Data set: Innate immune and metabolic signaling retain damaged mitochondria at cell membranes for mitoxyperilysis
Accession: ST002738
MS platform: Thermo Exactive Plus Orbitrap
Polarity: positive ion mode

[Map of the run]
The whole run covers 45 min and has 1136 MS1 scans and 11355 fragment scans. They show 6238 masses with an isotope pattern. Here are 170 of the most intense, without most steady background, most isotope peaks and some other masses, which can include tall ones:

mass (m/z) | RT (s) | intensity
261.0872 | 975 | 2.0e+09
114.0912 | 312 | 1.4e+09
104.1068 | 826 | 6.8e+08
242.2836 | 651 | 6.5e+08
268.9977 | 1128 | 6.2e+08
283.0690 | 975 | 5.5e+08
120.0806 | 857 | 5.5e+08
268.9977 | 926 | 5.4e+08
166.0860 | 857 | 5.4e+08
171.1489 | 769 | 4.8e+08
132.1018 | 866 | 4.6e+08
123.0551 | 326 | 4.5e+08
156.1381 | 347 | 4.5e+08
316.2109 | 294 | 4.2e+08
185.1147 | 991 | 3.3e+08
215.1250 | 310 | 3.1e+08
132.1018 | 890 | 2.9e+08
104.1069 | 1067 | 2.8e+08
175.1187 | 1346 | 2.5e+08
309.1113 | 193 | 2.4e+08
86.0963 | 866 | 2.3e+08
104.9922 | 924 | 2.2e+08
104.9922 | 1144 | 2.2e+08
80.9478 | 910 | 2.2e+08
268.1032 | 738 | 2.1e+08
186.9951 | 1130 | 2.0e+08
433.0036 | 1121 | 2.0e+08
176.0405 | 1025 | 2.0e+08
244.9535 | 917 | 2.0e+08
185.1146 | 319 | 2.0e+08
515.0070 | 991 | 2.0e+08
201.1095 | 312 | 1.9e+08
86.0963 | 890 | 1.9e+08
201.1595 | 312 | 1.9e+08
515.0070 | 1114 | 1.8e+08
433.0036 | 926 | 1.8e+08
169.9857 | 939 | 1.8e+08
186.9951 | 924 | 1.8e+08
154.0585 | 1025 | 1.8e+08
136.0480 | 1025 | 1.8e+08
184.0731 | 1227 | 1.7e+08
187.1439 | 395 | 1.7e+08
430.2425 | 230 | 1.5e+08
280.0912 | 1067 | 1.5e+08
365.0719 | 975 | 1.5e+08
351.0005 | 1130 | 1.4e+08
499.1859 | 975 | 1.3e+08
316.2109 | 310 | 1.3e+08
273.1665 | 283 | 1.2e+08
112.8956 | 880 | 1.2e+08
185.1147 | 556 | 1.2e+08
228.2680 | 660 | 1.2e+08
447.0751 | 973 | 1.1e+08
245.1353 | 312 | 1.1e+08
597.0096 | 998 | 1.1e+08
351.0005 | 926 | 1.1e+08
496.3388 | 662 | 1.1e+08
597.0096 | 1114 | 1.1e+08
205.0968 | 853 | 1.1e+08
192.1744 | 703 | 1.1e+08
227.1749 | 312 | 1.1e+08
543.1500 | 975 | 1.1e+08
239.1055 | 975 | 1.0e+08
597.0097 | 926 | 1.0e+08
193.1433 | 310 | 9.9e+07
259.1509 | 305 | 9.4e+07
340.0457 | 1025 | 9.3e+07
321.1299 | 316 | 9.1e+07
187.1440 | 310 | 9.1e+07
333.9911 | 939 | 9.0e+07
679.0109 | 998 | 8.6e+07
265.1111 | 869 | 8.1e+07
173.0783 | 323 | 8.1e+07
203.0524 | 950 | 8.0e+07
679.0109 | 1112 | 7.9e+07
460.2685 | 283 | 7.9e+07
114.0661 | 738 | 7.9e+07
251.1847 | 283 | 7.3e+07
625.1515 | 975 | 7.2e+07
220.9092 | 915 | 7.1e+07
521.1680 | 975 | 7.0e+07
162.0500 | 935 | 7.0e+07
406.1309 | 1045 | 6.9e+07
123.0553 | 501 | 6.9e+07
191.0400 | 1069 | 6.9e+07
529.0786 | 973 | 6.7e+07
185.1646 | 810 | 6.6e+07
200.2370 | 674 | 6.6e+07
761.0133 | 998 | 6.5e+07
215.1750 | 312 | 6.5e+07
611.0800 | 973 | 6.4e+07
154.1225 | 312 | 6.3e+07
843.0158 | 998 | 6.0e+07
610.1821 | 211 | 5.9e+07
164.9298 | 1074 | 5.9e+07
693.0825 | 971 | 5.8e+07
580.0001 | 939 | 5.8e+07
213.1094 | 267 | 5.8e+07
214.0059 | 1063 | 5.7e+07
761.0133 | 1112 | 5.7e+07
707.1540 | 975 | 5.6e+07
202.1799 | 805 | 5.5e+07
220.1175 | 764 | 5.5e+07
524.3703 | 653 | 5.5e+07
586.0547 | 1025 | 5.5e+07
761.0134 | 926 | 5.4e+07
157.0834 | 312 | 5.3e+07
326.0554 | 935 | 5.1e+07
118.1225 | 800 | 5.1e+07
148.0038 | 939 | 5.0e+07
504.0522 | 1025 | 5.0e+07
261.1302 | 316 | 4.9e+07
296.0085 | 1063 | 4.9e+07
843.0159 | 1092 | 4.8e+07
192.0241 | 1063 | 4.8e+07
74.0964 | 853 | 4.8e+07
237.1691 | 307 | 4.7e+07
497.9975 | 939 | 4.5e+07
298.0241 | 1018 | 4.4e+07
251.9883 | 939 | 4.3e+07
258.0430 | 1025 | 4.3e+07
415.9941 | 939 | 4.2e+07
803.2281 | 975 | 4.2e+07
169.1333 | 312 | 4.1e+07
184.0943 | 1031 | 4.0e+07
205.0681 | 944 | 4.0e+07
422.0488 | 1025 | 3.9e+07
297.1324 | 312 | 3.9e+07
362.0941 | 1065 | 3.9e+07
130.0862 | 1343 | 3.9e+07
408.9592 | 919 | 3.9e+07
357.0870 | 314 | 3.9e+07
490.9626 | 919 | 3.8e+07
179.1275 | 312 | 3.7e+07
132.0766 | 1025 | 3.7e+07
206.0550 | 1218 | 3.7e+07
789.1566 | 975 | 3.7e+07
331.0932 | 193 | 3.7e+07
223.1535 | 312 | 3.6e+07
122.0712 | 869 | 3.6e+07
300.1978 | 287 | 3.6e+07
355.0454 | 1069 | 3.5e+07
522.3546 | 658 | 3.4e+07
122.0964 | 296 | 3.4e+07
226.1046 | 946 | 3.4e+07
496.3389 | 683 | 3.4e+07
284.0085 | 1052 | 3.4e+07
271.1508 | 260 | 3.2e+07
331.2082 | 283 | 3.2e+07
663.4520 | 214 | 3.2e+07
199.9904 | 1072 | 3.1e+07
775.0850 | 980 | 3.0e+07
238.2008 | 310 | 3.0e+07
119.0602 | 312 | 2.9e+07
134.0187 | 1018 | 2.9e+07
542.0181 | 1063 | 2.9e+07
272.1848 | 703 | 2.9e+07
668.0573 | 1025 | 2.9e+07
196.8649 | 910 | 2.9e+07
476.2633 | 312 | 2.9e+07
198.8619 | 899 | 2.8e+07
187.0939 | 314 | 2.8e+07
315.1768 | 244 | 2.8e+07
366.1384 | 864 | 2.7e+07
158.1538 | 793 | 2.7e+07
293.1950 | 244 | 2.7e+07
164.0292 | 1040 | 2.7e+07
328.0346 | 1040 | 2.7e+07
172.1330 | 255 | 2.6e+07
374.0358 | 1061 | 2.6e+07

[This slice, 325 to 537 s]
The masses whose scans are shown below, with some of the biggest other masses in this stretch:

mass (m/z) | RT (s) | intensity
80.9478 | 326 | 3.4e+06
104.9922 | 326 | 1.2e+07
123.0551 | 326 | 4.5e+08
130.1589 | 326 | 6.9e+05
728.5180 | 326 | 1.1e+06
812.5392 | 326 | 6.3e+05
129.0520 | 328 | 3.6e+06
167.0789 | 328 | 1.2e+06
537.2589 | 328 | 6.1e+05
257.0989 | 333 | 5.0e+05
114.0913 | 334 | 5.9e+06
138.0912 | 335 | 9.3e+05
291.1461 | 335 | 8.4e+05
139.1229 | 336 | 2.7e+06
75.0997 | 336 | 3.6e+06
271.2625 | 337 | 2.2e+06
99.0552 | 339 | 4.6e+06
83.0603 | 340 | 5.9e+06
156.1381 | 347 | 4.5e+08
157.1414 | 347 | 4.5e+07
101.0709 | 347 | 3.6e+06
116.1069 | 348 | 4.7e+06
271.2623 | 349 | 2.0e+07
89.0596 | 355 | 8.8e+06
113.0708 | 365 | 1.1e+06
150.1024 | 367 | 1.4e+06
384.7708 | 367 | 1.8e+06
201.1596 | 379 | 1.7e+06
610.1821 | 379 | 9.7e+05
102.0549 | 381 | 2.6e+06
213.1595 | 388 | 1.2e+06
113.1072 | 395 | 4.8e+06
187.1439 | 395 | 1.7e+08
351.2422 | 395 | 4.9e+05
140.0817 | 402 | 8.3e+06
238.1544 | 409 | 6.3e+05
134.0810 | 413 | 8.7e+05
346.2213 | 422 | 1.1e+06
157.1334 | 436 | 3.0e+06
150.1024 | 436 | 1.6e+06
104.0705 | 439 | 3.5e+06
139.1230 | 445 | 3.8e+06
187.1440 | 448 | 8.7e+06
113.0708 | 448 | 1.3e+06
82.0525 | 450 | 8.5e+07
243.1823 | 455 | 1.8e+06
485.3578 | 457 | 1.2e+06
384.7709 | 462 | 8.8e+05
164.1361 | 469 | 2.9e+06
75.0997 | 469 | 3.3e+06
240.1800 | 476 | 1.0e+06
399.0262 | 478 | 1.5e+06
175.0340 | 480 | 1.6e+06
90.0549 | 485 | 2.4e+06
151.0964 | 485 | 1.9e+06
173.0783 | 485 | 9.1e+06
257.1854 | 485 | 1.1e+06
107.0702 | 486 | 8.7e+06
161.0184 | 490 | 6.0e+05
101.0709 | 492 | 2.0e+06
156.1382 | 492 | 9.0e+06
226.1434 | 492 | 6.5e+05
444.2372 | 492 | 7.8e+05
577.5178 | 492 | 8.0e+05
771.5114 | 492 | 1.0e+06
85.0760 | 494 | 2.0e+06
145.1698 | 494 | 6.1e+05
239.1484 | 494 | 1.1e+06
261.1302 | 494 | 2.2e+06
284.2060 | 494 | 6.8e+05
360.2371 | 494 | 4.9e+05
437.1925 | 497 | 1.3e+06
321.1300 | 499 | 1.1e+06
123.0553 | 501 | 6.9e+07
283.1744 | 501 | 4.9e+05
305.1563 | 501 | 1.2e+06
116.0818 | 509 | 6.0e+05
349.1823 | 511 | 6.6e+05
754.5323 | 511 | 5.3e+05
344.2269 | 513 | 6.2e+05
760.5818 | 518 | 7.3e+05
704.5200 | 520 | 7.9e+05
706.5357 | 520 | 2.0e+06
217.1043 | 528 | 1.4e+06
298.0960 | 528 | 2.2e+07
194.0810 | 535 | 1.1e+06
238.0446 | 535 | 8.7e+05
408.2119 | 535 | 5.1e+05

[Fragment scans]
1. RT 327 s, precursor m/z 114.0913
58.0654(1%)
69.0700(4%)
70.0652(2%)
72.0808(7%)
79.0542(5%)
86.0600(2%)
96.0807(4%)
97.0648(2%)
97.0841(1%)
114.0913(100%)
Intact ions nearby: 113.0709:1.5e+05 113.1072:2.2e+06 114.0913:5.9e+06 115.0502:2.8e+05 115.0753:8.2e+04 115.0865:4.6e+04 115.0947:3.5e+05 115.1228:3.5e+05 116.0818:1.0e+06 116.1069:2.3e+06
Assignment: Ion formula C6H12NO+; adduct and structure open. Confidence 1.00.
Annotated peaks: m/z 58.0654 C3H8N+ (loss of C3H4O); m/z 69.0700 C5H9+ (loss of CH3NO); m/z 70.0652 C4H8N+ (loss of C2H4O); m/z 72.0808 C4H10N+ (loss of C2H2O); m/z 79.0542 C6H7+ (loss of H2O + NH3); m/z 86.0600 C4H8NO+ (loss of C2H4); m/z 96.0807 C6H10N+ (loss of H2O); m/z 97.0648 C6H9O+ (loss of NH3); m/z 114.0913 C6H12NO+ precursor

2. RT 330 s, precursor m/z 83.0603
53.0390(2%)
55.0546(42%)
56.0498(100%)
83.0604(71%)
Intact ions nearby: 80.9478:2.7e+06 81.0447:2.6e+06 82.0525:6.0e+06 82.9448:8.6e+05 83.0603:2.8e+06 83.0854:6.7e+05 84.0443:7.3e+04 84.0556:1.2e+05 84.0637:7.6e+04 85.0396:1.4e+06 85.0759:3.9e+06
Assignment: Likely formula C4H6N2 ([M+H]+, ion C4H7N2+). Confidence 0.93.
Annotated peaks: m/z 56.0498 C3H6N+ (loss of HCN); m/z 83.0604 C4H7N2+ precursor
Structure candidates for C4H6N2 [M+H]+, most likely first: 0.19 Fomepizole, Cc1cn[nH]c1; 0.05 4-methylimidazole, Cc1cnc[nH]1; 0.04 N-methylpyrazole, Cn1cccn1; 0.03 5-methyl-1H-pyrazole, Cc1ccn[nH]1; 0.03 1-Methylimidazole, Cn1ccnc1; 0.66 none of these

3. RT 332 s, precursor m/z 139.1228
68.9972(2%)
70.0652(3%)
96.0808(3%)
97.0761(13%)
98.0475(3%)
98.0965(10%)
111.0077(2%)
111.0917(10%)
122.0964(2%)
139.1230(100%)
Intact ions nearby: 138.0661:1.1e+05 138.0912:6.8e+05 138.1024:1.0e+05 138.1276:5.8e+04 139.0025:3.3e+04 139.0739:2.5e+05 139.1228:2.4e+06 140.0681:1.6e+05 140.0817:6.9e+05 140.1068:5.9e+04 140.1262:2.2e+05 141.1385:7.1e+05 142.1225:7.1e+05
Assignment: Ion formula C8H15N2+; adduct and structure open. Confidence 0.98.
Annotated peaks: m/z 70.0652 C4H8N+ (loss of C4H7N); m/z 96.0808 C6H10N+ (loss of C2H5N); m/z 97.0761 C5H9N2+ (loss of C3H6); m/z 98.0965 C6H12N+ (loss of C2H3N); m/z 111.0917 C6H11N2+ (loss of C2H4); m/z 122.0964 C8H12N+ (loss of NH3); m/z 139.1230 C8H15N2+ precursor

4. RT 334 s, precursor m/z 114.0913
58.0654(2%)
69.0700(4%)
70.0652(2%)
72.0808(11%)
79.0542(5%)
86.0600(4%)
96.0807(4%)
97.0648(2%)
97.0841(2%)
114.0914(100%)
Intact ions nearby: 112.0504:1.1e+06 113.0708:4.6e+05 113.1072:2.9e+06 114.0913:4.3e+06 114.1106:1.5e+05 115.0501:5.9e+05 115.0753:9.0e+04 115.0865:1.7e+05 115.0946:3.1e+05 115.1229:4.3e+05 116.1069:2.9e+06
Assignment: Ion formula C6H12NO+; adduct and structure open. Confidence 1.00.
Annotated peaks: m/z 58.0654 C3H8N+ (loss of C3H4O); m/z 69.0700 C5H9+ (loss of CH3NO); m/z 70.0652 C4H8N+ (loss of C2H4O); m/z 72.0808 C4H10N+ (loss of C2H2O); m/z 79.0542 C6H7+ (loss of H2O + NH3); m/z 86.0600 C4H8NO+ (loss of C2H4); m/z 96.0807 C6H10N+ (loss of H2O); m/z 97.0648 C6H9O+ (loss of NH3); m/z 114.0914 C6H12NO+ precursor

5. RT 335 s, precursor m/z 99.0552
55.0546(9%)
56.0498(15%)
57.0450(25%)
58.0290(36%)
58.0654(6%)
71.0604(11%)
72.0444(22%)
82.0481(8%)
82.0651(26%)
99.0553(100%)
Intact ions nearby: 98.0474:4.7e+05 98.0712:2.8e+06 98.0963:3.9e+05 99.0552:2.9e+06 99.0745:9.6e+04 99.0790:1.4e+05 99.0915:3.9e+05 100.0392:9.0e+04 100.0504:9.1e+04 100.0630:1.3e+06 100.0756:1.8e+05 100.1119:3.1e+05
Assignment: Ion formula C4H7N2O+; adduct and structure open. Confidence 1.00.
Annotated peaks: m/z 56.0498 C3H6N+ (loss of HNCO); m/z 57.0450 C2H5N2+ (loss of C2H2O); m/z 58.0290 C2H4NO+ (loss of C2H3N); m/z 71.0604 C3H7N2+ (loss of CO); m/z 72.0444 C3H6NO+ (loss of HCN); m/z 99.0553 C4H7N2O+ precursor

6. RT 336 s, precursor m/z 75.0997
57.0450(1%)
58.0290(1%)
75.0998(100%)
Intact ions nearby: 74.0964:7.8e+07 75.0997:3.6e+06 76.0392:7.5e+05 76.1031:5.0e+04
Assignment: Best ion formula, uncertain: C4H12N+. What was isolated is the M+1 isotope of that ion.

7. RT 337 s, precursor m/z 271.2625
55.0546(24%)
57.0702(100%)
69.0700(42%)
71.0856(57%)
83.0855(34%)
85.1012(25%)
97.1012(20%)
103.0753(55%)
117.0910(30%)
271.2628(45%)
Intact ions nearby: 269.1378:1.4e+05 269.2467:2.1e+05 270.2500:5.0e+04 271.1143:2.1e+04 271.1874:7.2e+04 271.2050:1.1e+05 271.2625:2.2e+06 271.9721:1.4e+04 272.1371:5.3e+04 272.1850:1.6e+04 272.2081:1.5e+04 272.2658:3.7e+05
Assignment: Likely formula C17H34O2 ([M+H]+, ion C17H35O2+). Confidence 0.99.
Annotated peaks: m/z 55.0546 C4H7+; m/z 57.0702 C4H9+; m/z 69.0700 C5H9+; m/z 71.0856 C5H11+; m/z 83.0855 C6H11+; m/z 85.1012 C6H13+; m/z 97.1012 C7H13+; m/z 103.0753 C5H11O2+; m/z 117.0910 C6H13O2+; m/z 271.2628 C17H35O2+ precursor
Structure candidates for C17H34O2 [M+H]+, most likely first: 0.19 Methyl hexadecanoate, CCCCCCCCCCCCCCCC(=O)OC; 0.81 none of these

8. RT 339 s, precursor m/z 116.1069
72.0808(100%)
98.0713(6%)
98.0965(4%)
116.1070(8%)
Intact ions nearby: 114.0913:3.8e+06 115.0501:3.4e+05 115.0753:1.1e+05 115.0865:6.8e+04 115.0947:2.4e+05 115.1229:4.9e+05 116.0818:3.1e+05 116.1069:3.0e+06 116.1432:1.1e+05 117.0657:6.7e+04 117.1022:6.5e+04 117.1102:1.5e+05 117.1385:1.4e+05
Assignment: Ion formula C6H14NO+; adduct and structure open. Confidence 1.00.
Annotated peaks: m/z 72.0808 C4H10N+ (loss of C2H4O); m/z 98.0965 C6H12N+ (loss of H2O); m/z 116.1070 C6H14NO+ precursor

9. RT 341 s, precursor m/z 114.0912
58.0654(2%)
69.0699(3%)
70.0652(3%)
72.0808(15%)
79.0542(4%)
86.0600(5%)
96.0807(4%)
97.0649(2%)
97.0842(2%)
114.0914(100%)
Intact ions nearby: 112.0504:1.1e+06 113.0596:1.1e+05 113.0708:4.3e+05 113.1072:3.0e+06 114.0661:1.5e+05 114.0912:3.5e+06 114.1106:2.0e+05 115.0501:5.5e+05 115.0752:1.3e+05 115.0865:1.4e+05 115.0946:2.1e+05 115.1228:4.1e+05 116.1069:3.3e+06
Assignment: Ion formula C6H12NO+; adduct and structure open. Confidence 1.00.
Annotated peaks: m/z 58.0654 C3H8N+ (loss of C3H4O); m/z 69.0699 C5H9+ (loss of CH3NO); m/z 70.0652 C4H8N+ (loss of C2H4O); m/z 72.0808 C4H10N+ (loss of C2H2O); m/z 79.0542 C6H7+ (loss of H2O + NH3); m/z 86.0600 C4H8NO+ (loss of C2H4); m/z 96.0807 C6H10N+ (loss of H2O); m/z 97.0649 C6H9O+ (loss of NH3); m/z 114.0914 C6H12NO+ precursor

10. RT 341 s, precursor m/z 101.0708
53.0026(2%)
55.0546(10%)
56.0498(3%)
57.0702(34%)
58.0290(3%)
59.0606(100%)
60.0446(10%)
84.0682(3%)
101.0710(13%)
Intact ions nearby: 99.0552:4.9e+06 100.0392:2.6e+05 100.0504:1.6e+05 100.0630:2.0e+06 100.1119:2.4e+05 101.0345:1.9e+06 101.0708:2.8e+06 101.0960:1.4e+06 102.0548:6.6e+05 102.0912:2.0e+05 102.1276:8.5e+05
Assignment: Likely formula C4H8N2O ([M+H]+, ion C4H9N2O+). Confidence 0.80. The spectrum may be mixed.
Annotated peaks: m/z 59.0606 C2H7N2+ (loss of C2H2O); m/z 60.0446 C2H6NO+ (loss of C2H3N); m/z 101.0710 C4H9N2O+ precursor

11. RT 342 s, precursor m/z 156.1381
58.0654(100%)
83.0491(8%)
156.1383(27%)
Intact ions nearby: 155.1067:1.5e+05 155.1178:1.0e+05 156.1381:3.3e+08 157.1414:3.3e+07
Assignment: [M+H]+ of C9H17NO, probably Triacetonamine, CC1(C)CC(=O)CC(C)(C)N1. Confidence 0.86.
Annotated peaks: m/z 58.0654 C3H8N+ (loss of C6H10O); m/z 83.0491 C5H7O+ (loss of C4H11N); m/z 156.1383 C9H18NO+ precursor
Structure candidates for C9H17NO [M+H]+, most likely first: 0.86 Triacetonamine, CC1(C)CC(=O)CC(C)(C)N1; 0.14 none of these

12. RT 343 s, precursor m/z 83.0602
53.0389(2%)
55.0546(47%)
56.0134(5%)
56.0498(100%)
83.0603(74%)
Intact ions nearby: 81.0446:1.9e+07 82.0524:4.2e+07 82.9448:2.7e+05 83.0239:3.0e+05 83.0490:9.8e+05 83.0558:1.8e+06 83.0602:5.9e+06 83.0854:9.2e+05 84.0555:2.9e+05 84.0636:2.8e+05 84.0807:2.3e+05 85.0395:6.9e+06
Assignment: Likely formula C4H6N2 ([M+H]+, ion C4H7N2+). Confidence 0.93.
Annotated peaks: m/z 56.0498 C3H6N+ (loss of HCN); m/z 83.0603 C4H7N2+ precursor
Structure candidates for C4H6N2 [M+H]+, most likely first: 0.19 Fomepizole, Cc1cn[nH]c1; 0.05 4-methylimidazole, Cc1cnc[nH]1; 0.04 N-methylpyrazole, Cn1cccn1; 0.03 5-methyl-1H-pyrazole, Cc1ccn[nH]1; 0.03 1-Methylimidazole, Cn1ccnc1; 0.66 none of these

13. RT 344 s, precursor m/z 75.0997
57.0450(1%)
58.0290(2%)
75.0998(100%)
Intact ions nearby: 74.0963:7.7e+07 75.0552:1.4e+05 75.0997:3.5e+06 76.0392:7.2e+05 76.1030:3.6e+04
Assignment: Best ion formula, uncertain: C4H12N+. What was isolated is the M+1 isotope of that ion.

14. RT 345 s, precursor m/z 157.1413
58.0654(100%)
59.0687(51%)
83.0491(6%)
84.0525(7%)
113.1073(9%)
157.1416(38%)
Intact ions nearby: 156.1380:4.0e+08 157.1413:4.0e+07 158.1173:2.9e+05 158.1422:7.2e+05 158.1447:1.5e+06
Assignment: [M+H]+ of C9H17NO, probably Triacetonamine, CC1(C)CC(=O)CC(C)(C)N1. What was isolated is the M+1 isotope of that ion. Confidence 0.80.

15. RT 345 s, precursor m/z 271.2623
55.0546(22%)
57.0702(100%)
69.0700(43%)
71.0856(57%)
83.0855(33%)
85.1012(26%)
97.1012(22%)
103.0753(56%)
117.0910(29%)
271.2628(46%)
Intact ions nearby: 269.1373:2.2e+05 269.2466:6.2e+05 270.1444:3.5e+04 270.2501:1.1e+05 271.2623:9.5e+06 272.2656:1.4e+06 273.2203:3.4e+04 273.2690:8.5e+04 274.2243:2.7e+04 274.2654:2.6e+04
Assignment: Likely formula C17H34O2 ([M+H]+, ion C17H35O2+). Confidence 0.99.
Annotated peaks: m/z 55.0546 C4H7+; m/z 57.0702 C4H9+; m/z 69.0700 C5H9+; m/z 71.0856 C5H11+; m/z 83.0855 C6H11+; m/z 85.1012 C6H13+; m/z 97.1012 C7H13+; m/z 103.0753 C5H11O2+; m/z 117.0910 C6H13O2+; m/z 271.2628 C17H35O2+ precursor
Structure candidates for C17H34O2 [M+H]+, most likely first: 0.19 Methyl hexadecanoate, CCCCCCCCCCCCCCCC(=O)OC; 0.81 none of these

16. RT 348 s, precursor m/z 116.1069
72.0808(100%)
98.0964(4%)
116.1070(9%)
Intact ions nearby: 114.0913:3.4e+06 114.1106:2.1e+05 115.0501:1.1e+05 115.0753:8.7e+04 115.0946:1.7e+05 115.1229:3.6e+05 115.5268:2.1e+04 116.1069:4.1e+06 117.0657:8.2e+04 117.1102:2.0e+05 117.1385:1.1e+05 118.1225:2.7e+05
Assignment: Ion formula C6H14NO+; adduct and structure open. Confidence 1.00.
Annotated peaks: m/z 72.0808 C4H10N+ (loss of C2H4O); m/z 98.0964 C6H12N+ (loss of H2O); m/z 116.1070 C6H14NO+ precursor

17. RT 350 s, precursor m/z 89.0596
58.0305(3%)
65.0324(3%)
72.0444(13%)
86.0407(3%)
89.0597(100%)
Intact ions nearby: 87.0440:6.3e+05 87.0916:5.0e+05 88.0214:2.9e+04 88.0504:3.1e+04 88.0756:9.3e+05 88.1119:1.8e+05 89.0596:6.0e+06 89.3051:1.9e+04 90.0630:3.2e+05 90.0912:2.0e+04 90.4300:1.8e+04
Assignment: Best ion formula, uncertain: C4H9O2+.

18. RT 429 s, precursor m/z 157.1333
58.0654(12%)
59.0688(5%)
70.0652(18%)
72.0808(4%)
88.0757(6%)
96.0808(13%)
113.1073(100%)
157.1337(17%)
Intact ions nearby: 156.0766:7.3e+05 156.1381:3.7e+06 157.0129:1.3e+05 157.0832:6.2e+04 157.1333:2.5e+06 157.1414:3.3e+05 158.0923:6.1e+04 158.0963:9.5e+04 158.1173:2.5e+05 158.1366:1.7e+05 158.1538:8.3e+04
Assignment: Likely formula C8H16N2O ([M+H]+, ion C8H17N2O+). Confidence 0.86.
Annotated peaks: m/z 58.0654 C3H8N+ (loss of C5H9NO); m/z 70.0652 C4H8N+ (loss of C4H9NO); m/z 72.0808 C4H10N+ (loss of C4H7NO); m/z 88.0757 C4H10NO+ (loss of C4H7N); m/z 96.0808 C6H10N+ (loss of C2H7NO); m/z 113.1073 C6H13N2+ (loss of C2H4O); m/z 157.1337 C8H17N2O+ precursor

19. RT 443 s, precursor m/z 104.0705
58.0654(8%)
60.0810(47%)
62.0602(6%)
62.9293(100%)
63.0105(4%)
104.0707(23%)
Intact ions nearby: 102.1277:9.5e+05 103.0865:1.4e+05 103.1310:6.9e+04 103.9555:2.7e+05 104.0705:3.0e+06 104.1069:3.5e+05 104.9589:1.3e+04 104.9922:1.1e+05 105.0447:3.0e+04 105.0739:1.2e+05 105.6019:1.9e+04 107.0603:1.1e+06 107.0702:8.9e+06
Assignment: Likely formula C4H9NO2 ([M+H]+, ion C4H10NO2+).

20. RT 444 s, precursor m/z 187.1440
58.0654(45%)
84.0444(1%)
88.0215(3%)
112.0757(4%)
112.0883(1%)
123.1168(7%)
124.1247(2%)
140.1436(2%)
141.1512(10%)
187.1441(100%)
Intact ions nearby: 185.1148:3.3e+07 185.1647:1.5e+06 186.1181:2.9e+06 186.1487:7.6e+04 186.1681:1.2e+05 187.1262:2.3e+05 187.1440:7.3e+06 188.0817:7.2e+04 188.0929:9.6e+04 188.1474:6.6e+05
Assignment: [M+H]+ of C9H18N2O2; best candidate, uncertain: 2,2,6,6-tetramethyl-4-nitropiperidine, CC1(C)CC([N+](=O)[O-])CC(C)(C)N1. Confidence 0.62.
Annotated peaks: m/z 58.0654 C3H8N+; m/z 112.0757 C6H10NO+ (loss of C3H9NO); m/z 187.1441 C9H19N2O2+ precursor
Structure candidates for C9H18N2O2 [M+H]+, most likely first: 0.62 2,2,6,6-tetramethyl-4-nitropiperidine, CC1(C)CC([N+](=O)[O-])CC(C)(C)N1; 0.38 none of these

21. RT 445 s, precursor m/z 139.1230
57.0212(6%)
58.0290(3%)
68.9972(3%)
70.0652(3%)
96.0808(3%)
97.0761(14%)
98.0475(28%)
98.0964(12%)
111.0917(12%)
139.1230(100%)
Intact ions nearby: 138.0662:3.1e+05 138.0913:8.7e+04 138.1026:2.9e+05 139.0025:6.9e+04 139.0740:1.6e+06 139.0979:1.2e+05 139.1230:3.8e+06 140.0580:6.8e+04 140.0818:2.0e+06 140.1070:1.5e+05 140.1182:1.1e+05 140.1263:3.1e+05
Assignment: Ion formula C8H15N2+; adduct and structure open. Confidence 0.99.
Annotated peaks: m/z 70.0652 C4H8N+ (loss of C4H7N); m/z 96.0808 C6H10N+ (loss of C2H5N); m/z 97.0761 C5H9N2+ (loss of C3H6); m/z 98.0964 C6H12N+ (loss of C2H3N); m/z 111.0917 C6H11N2+ (loss of C2H4); m/z 139.1230 C8H15N2+ precursor

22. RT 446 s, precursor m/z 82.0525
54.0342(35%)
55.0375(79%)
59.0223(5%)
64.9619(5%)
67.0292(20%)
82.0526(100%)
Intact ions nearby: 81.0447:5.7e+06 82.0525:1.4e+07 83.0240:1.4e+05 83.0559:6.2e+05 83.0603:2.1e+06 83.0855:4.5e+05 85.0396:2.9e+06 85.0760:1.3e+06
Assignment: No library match. No confident formula. Low-mass fragments fit 67.0292 C3H3N2+, 54.0342 C3H4N+.

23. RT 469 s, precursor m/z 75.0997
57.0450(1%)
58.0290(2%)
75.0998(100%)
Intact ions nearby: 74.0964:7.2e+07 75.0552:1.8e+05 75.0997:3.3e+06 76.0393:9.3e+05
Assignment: Best ion formula, uncertain: C4H12N+. What was isolated is the M+1 isotope of that ion.

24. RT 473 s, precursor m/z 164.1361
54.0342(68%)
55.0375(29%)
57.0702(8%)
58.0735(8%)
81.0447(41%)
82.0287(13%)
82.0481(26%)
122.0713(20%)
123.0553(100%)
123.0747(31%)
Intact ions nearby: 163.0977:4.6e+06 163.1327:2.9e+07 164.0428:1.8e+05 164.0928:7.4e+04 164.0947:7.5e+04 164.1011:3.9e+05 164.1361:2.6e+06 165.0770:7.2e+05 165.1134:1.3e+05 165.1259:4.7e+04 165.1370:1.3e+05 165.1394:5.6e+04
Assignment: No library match. No confident formula.

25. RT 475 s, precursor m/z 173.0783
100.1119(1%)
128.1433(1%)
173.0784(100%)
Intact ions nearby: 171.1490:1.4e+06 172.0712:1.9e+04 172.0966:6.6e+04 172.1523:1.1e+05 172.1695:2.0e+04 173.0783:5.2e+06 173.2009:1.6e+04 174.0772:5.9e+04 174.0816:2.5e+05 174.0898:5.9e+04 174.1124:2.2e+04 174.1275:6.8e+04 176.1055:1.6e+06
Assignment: Best ion formula, uncertain: C6H14NaO4+. Another ion of the same compound would help confirm this.

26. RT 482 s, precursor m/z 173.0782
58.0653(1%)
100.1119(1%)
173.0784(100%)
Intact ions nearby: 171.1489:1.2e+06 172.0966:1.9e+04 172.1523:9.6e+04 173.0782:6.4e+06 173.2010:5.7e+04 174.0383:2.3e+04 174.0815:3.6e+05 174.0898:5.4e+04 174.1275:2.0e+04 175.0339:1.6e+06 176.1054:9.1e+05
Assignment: Ion formula C6H14NaO4+; adduct and structure open. Another ion of the same compound would help confirm this.

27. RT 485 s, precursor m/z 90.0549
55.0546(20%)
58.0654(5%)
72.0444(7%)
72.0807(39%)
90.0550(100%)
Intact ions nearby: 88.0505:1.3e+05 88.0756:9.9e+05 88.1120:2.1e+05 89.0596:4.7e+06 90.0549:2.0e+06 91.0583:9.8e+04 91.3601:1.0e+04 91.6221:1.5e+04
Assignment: Best ion formula, uncertain: C3H8NO2+.

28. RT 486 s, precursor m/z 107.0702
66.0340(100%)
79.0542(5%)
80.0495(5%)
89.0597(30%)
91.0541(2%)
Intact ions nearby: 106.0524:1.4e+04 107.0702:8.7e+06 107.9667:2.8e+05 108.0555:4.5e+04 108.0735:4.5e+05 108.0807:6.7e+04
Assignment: Ion formula C4H11O3+; adduct and structure open. Much of the strong signal is not assigned to this ion.

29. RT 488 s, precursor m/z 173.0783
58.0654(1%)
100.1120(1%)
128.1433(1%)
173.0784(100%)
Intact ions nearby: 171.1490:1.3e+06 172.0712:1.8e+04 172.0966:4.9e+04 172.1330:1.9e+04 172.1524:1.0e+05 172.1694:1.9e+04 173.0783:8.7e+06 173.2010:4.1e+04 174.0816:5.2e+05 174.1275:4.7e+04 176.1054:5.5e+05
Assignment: Best ion formula, uncertain: C6H14NaO4+. Another ion of the same compound would help confirm this.

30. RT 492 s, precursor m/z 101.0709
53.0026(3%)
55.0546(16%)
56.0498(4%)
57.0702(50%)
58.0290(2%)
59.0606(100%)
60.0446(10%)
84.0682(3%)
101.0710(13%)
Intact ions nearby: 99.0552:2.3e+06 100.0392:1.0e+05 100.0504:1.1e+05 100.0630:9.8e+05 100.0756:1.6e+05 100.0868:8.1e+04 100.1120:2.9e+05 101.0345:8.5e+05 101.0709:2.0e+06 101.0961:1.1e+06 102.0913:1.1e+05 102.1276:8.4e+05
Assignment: Likely formula C4H8N2O ([M+H]+, ion C4H9N2O+). Confidence 0.80. The spectrum may be mixed.
Annotated peaks: m/z 59.0606 C2H7N2+ (loss of C2H2O); m/z 60.0446 C2H6NO+ (loss of C2H3N); m/z 101.0710 C4H9N2O+ precursor

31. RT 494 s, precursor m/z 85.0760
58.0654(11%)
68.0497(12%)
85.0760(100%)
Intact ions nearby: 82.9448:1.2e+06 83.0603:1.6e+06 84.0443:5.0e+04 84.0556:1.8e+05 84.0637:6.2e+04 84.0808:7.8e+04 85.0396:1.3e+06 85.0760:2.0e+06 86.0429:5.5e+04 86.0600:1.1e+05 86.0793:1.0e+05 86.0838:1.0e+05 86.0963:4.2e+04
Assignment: Likely formula C4H8N2 ([M+H]+, ion C4H9N2+). Confidence 0.71.
Annotated peaks: m/z 58.0654 C3H8N+ (loss of HCN); m/z 68.0497 C4H6N+ (loss of NH3); m/z 85.0760 C4H9N2+ precursor
Structure candidates for C4H8N2 [M+H]+, most likely first: 0.06 4-aminobutanenitrile, N#CCCCN; 0.04 2-methylpropane-1,3-diimine, CC(C=N)C=N; 0.90 none of these

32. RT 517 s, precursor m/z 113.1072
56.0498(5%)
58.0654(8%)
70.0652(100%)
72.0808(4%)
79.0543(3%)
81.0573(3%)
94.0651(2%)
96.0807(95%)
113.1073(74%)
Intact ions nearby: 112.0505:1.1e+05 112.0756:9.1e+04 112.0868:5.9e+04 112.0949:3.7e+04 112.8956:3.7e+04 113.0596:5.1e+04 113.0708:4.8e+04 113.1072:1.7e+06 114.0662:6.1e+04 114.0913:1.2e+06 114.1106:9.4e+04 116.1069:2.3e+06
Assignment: Ion formula C6H13N2+; adduct and structure open. Confidence 1.00.
Annotated peaks: m/z 56.0498 C3H6N+ (loss of C3H7N); m/z 58.0654 C3H8N+ (loss of C3H5N); m/z 70.0652 C4H8N+ (loss of C2H5N); m/z 72.0808 C4H10N+ (loss of C2H3N); m/z 96.0807 C6H10N+ (loss of NH3); m/z 113.1073 C6H13N2+ precursor

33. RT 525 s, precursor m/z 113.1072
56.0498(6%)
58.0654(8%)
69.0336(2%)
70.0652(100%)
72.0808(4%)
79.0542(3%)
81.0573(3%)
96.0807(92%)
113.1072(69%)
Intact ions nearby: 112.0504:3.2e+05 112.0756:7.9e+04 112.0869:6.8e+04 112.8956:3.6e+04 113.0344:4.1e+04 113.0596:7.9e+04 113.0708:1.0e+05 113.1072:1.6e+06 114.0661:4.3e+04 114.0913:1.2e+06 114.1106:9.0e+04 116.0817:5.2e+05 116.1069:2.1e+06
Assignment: Ion formula C6H13N2+; adduct and structure open. Confidence 1.00.
Annotated peaks: m/z 56.0498 C3H6N+ (loss of C3H7N); m/z 58.0654 C3H8N+ (loss of C3H5N); m/z 70.0652 C4H8N+ (loss of C2H5N); m/z 72.0808 C4H10N+ (loss of C2H3N); m/z 96.0807 C6H10N+ (loss of NH3); m/z 113.1072 C6H13N2+ precursor

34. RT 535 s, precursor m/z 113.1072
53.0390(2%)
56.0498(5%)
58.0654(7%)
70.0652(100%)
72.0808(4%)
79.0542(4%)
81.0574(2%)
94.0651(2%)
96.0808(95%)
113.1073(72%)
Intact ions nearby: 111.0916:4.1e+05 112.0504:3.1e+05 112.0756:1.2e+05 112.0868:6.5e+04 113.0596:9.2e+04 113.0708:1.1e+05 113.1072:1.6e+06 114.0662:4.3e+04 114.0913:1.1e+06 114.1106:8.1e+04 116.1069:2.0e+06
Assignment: Ion formula C6H13N2+; adduct and structure open. Confidence 1.00.
Annotated peaks: m/z 56.0498 C3H6N+ (loss of C3H7N); m/z 58.0654 C3H8N+ (loss of C3H5N); m/z 70.0652 C4H8N+ (loss of C2H5N); m/z 72.0808 C4H10N+ (loss of C2H3N); m/z 96.0808 C6H10N+ (loss of NH3); m/z 113.1073 C6H13N2+ precursor

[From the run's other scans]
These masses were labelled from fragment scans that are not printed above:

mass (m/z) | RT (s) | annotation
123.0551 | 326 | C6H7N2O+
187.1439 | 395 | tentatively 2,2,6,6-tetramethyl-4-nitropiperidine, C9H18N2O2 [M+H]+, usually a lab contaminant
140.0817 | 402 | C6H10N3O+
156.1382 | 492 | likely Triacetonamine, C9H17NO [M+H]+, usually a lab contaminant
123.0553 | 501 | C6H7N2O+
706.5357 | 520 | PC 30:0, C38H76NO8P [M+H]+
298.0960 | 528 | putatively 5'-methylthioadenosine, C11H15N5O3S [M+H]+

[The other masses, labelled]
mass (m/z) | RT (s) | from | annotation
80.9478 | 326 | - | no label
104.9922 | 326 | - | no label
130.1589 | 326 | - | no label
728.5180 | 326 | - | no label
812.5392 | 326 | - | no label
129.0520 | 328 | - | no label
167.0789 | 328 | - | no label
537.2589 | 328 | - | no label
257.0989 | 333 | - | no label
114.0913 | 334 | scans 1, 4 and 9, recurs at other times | C6H12NO+ (perhaps background, or a peak's tail)
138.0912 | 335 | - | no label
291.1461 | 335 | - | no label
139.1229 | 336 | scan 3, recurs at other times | C8H15N2+ (perhaps background, or a peak's tail)
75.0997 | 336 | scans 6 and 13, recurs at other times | perhaps an isotope peak of C4H12N+ (perhaps background, or a peak's tail)
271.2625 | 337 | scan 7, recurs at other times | probably C17H34O2 [M+H]+ (perhaps background, or a peak's tail)
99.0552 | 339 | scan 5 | C4H7N2O+
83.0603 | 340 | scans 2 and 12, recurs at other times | probably C4H6N2 [M+H]+ (perhaps background, or a peak's tail)
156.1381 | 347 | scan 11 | likely Triacetonamine, C9H17NO [M+H]+, usually a lab contaminant
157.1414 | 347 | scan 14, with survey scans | probably an isotope peak of 156.1381
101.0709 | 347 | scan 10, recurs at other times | probably C4H8N2O [M+H]+ (the spectrum may be mixed) (perhaps background, or a peak's tail)
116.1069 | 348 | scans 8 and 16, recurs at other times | C6H14NO+ (perhaps background, or a peak's tail)
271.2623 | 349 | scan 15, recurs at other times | probably C17H34O2 [M+H]+ (perhaps background, or a peak's tail)
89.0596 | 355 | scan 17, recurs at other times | tentatively C4H9O2+ (perhaps background, or a peak's tail)
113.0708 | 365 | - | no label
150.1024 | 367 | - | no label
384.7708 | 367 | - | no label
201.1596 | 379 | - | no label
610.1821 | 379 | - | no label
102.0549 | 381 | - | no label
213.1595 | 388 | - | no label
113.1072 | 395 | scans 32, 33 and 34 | C6H13N2+
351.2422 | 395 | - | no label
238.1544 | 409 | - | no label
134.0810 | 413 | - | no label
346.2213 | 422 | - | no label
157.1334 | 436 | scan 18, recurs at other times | probably C8H16N2O [M+H]+ (perhaps background, or a peak's tail)
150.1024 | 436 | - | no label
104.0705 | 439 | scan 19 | probably C4H9NO2 [M+H]+
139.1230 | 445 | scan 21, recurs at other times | C8H15N2+ (perhaps background, or a peak's tail)
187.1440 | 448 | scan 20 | tentatively 2,2,6,6-tetramethyl-4-nitropiperidine, C9H18N2O2 [M+H]+, usually a lab contaminant
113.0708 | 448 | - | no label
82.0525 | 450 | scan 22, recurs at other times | no label (perhaps background, or a peak's tail)
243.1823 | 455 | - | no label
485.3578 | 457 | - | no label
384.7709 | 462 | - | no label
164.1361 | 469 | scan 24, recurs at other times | no label (perhaps background, or a peak's tail)
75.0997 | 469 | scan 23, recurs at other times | perhaps an isotope peak of C4H12N+ (perhaps background, or a peak's tail)
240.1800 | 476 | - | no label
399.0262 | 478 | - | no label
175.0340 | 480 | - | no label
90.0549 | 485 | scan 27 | tentatively C3H8NO2+
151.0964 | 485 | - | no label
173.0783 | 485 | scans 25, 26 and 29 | tentatively C6H14NaO4+
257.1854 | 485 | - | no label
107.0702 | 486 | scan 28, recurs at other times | probably C4H11O3+ (the spectrum may be mixed) (perhaps background, or a peak's tail)
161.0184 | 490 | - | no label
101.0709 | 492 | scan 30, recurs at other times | probably C4H8N2O [M+H]+ (the spectrum may be mixed) (perhaps background, or a peak's tail)
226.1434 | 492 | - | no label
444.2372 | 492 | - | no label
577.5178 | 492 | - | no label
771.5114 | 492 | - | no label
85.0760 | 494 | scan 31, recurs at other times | probably C4H8N2 [M+H]+ (perhaps background, or a peak's tail)
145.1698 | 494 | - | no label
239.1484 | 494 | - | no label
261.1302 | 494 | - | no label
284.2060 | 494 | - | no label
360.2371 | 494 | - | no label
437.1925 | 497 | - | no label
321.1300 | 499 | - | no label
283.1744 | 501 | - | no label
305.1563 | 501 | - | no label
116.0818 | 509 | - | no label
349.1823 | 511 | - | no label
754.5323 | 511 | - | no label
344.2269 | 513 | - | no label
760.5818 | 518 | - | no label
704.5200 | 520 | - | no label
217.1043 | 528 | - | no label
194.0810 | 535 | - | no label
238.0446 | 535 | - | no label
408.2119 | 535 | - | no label